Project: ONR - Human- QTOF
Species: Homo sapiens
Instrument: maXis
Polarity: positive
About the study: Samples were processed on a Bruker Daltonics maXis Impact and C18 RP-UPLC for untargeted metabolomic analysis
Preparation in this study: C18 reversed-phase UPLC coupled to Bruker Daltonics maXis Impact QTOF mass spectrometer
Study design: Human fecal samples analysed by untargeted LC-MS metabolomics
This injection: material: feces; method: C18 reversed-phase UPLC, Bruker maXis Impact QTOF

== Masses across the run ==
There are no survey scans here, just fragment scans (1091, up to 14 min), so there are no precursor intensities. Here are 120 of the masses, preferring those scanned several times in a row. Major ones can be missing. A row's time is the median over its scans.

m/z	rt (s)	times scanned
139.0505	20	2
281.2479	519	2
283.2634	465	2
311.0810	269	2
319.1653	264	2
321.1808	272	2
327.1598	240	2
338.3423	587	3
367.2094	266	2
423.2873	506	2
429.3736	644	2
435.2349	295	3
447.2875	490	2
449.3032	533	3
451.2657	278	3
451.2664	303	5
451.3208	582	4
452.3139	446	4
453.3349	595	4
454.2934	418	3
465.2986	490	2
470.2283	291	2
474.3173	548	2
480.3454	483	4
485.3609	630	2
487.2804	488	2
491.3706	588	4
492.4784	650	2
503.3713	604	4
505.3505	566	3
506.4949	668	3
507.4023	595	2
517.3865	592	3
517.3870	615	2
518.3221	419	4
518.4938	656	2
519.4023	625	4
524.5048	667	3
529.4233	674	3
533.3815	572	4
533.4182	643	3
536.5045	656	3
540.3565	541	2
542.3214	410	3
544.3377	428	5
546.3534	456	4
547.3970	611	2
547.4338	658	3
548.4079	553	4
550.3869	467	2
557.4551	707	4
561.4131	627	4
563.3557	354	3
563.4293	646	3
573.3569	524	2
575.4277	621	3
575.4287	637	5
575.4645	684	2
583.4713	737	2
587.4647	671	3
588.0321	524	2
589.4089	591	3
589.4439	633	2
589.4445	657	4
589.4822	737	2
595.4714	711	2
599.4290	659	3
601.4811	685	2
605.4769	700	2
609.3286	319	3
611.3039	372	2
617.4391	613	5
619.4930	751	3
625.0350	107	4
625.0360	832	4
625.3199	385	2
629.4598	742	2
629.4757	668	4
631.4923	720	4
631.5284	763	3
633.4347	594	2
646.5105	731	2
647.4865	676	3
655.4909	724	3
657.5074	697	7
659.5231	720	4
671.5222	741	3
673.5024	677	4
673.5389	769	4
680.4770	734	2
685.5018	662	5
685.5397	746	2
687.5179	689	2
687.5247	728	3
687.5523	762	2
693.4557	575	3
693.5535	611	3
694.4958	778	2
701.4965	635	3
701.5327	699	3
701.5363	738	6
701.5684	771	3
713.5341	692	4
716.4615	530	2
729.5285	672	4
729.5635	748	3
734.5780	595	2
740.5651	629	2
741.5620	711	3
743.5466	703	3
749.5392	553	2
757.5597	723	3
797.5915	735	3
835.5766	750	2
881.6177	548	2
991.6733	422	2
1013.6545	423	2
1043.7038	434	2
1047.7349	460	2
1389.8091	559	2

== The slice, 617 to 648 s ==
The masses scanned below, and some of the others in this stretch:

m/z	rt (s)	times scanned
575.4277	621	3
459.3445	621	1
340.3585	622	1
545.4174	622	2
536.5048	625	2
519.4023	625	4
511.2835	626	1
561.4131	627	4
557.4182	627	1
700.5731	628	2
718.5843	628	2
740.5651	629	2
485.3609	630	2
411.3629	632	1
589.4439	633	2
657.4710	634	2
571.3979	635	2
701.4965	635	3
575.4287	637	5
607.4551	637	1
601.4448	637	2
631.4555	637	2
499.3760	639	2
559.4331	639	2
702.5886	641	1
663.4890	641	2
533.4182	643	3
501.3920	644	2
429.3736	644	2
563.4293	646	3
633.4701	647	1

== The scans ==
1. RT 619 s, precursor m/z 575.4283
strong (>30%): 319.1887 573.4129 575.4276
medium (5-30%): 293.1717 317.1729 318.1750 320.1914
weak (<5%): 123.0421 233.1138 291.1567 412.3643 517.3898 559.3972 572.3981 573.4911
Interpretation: Best ion formula, uncertain: C33H60NaO6+. This spectrum alone may not be enough to confirm it.
Annotated peaks: 575.4276 C33H60NaO6+ precursor; 559.3972 C32H56NaO6+; 319.1887 C17H28NaO4+; 317.1729 C17H26NaO4+; 291.1567 C15H24NaO4+; 123.0421 C5H8NaO2+

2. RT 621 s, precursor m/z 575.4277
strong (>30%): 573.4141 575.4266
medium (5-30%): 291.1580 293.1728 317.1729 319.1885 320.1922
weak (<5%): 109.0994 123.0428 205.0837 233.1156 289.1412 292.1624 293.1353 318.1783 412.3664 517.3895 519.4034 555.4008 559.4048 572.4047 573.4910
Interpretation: Best ion formula, uncertain: C33H60NaO6+. A better scan would help confirm this.
Annotated peaks: 575.4266 C33H60NaO6+ precursor; 319.1885 C17H28NaO4+; 317.1729 C17H26NaO4+; 293.1728 C15H26NaO4+; 291.1580 C15H24NaO4+; 289.1412 C15H22NaO4+; 233.1156 C12H18NaO3+; 205.0837 C10H14NaO3+; 123.0428 C5H8NaO2+

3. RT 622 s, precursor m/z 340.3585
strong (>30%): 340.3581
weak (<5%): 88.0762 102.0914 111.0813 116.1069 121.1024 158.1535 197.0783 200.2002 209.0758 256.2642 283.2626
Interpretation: Tentative formulas, best first: C22H46NO+, score 0.57. If right, neutral C22H45NO, [M+H]+. Assuming C22H46NO+: peaks explained: 256.2642 C16H34NO+, 158.1535 C9H20NO+, 121.1024 C9H13+, 116.1069 C6H14NO+, 111.0813 C7H11O+, 102.0914 C5H12NO+, 88.0762 C4H10NO+. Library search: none.

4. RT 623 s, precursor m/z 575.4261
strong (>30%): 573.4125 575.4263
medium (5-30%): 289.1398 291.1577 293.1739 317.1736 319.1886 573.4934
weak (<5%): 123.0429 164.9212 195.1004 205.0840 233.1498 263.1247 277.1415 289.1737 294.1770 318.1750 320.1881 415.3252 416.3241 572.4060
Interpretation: Best ion formula, uncertain: C33H60NaO6+. A better scan would help confirm this.

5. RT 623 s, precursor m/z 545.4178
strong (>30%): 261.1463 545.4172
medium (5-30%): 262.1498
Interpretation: C32H58NaO5+; most likely C32H58O5 as [M+Na]+. No structure assigned.
Annotated peaks: 545.4172 C32H58NaO5+ precursor; 261.1463 C14H22NaO3+
Chance of each structure for C32H58O5 [M+Na]+: CCCCCCCCCCCCCCCCCC(=O)OC1CCC(C)C23OC(C)C(CC(O)C12C)C3O (in silico) (4%); CCCCCCCCCCCCCCCCCC(=O)OC1CCC(O)C2CC(=O)OC(C)CCCCC12 (in silico) (3%); CCCCCCCCCCCCCCCCCOC1OC2OC3(C)CCC4C(C)CCC(C1C)C24OO3 (in silico) (3%); other (90%)

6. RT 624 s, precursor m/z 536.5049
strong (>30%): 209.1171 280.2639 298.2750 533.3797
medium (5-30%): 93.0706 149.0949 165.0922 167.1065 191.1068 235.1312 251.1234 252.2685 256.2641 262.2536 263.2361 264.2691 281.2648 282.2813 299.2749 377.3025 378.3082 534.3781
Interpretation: The ion is C34H66NO3+.
Annotated peaks: 298.2750 C18H36NO2+; 280.2639 C18H34NO+; 264.2691 C18H34N+; 262.2536 C18H32N+; 256.2641 C16H34NO+; 252.2685 C17H34N+; 209.1171 C12H17O3+; 191.1068 C12H15O2+; 167.1065 C10H15O2+; 165.0922 C10H13O2+; 93.0706 C7H9+

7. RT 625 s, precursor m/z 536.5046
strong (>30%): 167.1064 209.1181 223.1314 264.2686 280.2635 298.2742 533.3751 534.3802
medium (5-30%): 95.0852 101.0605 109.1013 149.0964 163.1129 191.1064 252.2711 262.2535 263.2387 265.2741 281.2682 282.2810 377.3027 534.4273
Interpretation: ceramide; Cer 34:2;O2; C34H65NO3; [M+H]+. Only the total of carbons and double bonds is known.
Annotated peaks: 298.2742 C18H36NO2+; 280.2635 C18H34NO+; 264.2686 C18H34N+; 262.2535 C18H32N+; 209.1181 C12H17O3+; 191.1064 C12H15O2+; 167.1064 C10H15O2+; 163.1129 C11H15O+; 149.0964 C10H13O+; 109.1013 C8H13+; 101.0605 C5H9O2+; 95.0852 C7H11+

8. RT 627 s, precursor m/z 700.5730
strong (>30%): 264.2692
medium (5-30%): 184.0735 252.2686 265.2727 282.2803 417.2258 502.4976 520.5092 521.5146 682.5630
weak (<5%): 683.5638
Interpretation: HexCer 18:1;O2/16:0, C40H77NO8, [M+H]+; hexosylceramide by its class-specific fragments.
Annotated peaks: 682.5630 C40H76NO7+; 520.5092 C34H66NO2+; 502.4976 C34H64NO+; 282.2803 C18H36NO+; 264.2692 C18H34N+; 252.2686 C17H34N+

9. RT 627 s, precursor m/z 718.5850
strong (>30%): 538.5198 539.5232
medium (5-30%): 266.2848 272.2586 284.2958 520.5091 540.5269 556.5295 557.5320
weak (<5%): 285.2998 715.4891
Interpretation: Probably HexCer 34:0;O3, C40H79NO9, as [M+H]+.
Annotated peaks: 556.5295 C34H70NO4+; 538.5198 C34H68NO3+; 520.5091 C34H66NO2+; 284.2958 C18H38NO+; 272.2586 C16H34NO2+; 266.2848 C18H36N+

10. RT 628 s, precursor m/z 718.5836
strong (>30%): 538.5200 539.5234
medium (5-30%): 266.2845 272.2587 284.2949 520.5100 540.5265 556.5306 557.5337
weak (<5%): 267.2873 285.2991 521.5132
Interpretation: Probably HexCer 34:0;O3, C40H79NO9, as [M+H]+.
Annotated peaks: 556.5306 C34H70NO4+; 538.5200 C34H68NO3+; 520.5100 C34H66NO2+; 284.2949 C18H38NO+; 272.2587 C16H34NO2+; 266.2845 C18H36N+

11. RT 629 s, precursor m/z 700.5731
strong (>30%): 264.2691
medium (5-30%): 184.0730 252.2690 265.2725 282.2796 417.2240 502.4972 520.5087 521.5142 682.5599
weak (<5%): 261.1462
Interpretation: Level 3: HexCer 18:1;O2/16:0 | C40H77NO8 | [M+H]+. Double-bond positions are not determined.
Annotated peaks: 520.5087 C34H66NO2+; 282.2796 C18H36NO+; 264.2691 C18H34N+; 252.2690 C17H34N+

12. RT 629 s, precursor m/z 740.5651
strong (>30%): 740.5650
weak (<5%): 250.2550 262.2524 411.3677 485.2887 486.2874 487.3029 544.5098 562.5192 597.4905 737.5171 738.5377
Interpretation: Appears at about the same time as scan 9, and together they fit one molecule, C40H79NO9, as [M+H]+ there and [M+Na]+ here. So this ion is probably C40H79NNaO9+.

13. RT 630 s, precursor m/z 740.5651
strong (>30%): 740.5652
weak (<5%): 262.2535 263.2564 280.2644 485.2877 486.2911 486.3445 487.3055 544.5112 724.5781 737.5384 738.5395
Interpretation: Comes out with scan 9, and the two masses fit one molecule, C40H79NO9, as [M+H]+ there and [M+Na]+ here. That would make the ion C40H79NNaO9+.

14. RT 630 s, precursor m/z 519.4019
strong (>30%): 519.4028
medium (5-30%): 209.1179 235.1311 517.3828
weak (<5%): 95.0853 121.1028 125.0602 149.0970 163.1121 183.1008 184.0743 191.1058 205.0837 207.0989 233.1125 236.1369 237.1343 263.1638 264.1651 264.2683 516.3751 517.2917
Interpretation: Small ions: 163.1121 C11H15O+, 149.0970 C10H13O+, 125.0602 C7H9O2+. Formula: undetermined. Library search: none.

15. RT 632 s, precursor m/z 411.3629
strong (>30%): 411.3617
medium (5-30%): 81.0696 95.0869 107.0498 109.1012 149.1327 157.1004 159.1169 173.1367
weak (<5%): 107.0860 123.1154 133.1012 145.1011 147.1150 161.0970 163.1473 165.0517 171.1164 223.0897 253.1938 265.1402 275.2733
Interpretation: The ion is C29H47O+.

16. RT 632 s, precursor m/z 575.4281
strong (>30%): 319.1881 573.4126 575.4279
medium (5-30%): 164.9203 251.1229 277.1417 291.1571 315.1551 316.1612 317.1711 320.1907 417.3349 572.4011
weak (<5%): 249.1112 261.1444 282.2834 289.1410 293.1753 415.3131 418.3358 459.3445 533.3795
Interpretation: Best ion formula, uncertain: C33H60NaO6+.

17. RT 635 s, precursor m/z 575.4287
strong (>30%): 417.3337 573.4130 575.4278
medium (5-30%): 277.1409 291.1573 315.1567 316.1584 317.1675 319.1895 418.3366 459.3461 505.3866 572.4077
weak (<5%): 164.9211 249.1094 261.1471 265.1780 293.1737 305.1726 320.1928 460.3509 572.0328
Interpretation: C33H60NaO6+; most likely C33H60O6 as [M+Na]+. No structure assigned.

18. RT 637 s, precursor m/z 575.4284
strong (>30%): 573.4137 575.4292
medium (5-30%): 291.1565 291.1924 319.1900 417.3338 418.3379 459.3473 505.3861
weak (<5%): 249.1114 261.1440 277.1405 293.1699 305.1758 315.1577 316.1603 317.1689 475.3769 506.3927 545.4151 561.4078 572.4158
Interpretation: Best ion formula, uncertain: C33H60NaO6+.

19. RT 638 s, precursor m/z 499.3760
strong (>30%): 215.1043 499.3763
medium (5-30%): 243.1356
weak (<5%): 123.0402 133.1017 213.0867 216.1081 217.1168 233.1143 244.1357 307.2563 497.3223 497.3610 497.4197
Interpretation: Best ion formula, uncertain: C30H52NaO4+.
Annotated peaks: 499.3763 C30H52NaO4+ precursor; 243.1356 C14H20NaO2+; 215.1043 C12H16NaO2+; 133.1017 C10H13+

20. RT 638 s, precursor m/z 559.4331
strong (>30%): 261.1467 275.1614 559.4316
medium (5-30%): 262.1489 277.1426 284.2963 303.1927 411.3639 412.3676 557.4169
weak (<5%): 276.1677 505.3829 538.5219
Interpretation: Best ion formula, uncertain: C33H60NaO5+.
Annotated peaks: 559.4316 C33H60NaO5+ precursor; 303.1927 C17H28NaO3+; 277.1426 C14H22NaO4+; 275.1614 C15H24NaO3+; 261.1467 C14H22NaO3+

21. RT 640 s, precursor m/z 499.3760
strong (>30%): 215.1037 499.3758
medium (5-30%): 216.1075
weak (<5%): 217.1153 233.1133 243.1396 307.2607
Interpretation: Best ion formula, uncertain: C30H52NaO4+. A better scan would help confirm this.
Annotated peaks: 499.3758 C30H52NaO4+ precursor; 307.2607 C18H36NaO2+; 215.1037 C12H16NaO2+

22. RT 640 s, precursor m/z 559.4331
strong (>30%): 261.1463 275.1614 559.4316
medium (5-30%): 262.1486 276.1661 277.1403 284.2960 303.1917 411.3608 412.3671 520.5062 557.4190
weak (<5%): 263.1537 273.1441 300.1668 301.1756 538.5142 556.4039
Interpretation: Best ion formula, uncertain: C33H60NaO5+.
Annotated peaks: 559.4316 C33H60NaO5+ precursor; 411.3608 C27H48NaO+; 275.1614 C15H24NaO3+; 261.1463 C14H22NaO3+

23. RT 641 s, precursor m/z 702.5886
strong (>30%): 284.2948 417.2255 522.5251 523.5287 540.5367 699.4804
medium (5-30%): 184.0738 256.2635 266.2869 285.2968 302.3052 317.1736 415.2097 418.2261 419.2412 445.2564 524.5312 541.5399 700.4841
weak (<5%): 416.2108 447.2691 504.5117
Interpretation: Mass differences fit C6H10O5 to 540.5367, C6H12O6 to 522.5251. Formula: undetermined. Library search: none.

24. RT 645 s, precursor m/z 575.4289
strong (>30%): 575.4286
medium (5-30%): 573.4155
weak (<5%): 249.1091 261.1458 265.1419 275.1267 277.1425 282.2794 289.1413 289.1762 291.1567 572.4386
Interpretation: Best ion formula, uncertain: C33H60NaO6+. A better scan would help confirm this.

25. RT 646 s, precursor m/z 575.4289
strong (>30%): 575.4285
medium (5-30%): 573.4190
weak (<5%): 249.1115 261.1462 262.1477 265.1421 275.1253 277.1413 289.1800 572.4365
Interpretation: Best ion formula, uncertain: C33H60NaO6+. A better scan would help confirm this.
Annotated peaks: 575.4285 C33H60NaO6+ precursor; 289.1800 C18H25O3+; 277.1413 C14H22NaO4+; 275.1253 C14H20NaO4+; 265.1421 C13H22NaO4+; 261.1462 C14H22NaO3+

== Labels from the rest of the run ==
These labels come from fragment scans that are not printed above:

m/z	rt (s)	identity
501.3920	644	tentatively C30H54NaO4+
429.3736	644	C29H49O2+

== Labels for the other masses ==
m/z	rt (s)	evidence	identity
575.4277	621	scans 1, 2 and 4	tentatively C33H60NaO6+
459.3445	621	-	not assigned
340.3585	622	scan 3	not assigned
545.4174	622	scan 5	probably C32H58O5 [M+Na]+
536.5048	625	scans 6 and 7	Cer 34:2;O2, C34H65NO3 [M+H]+
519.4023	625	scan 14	not assigned
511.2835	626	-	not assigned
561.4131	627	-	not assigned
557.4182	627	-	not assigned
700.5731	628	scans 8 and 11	HexCer 18:1;O2/16:0, C40H77NO8 [M+H]+
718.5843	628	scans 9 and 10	likely HexCer 34:0;O3, C40H79NO9 [M+H]+
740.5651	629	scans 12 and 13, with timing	probably [M+Na]+ of the molecule that gives 718.5843 (likely HexCer 34:0;O3)
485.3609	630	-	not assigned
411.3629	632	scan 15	probably C29H47O+
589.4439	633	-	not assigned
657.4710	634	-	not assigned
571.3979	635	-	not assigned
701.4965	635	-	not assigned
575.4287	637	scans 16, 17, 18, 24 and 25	probably C33H60O6 [M+Na]+
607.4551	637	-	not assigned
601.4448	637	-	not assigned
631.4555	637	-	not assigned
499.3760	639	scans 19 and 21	tentatively C30H52NaO4+
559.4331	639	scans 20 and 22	tentatively C33H60NaO5+
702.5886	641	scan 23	not assigned
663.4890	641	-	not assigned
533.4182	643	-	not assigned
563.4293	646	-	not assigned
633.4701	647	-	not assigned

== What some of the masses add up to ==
- At 628 s, 2 masses probably come from one molecule, likely HexCer 34:0;O3 (C40H79NO9): 718.5843 [M+H]+ and 740.5651 [M+Na]+.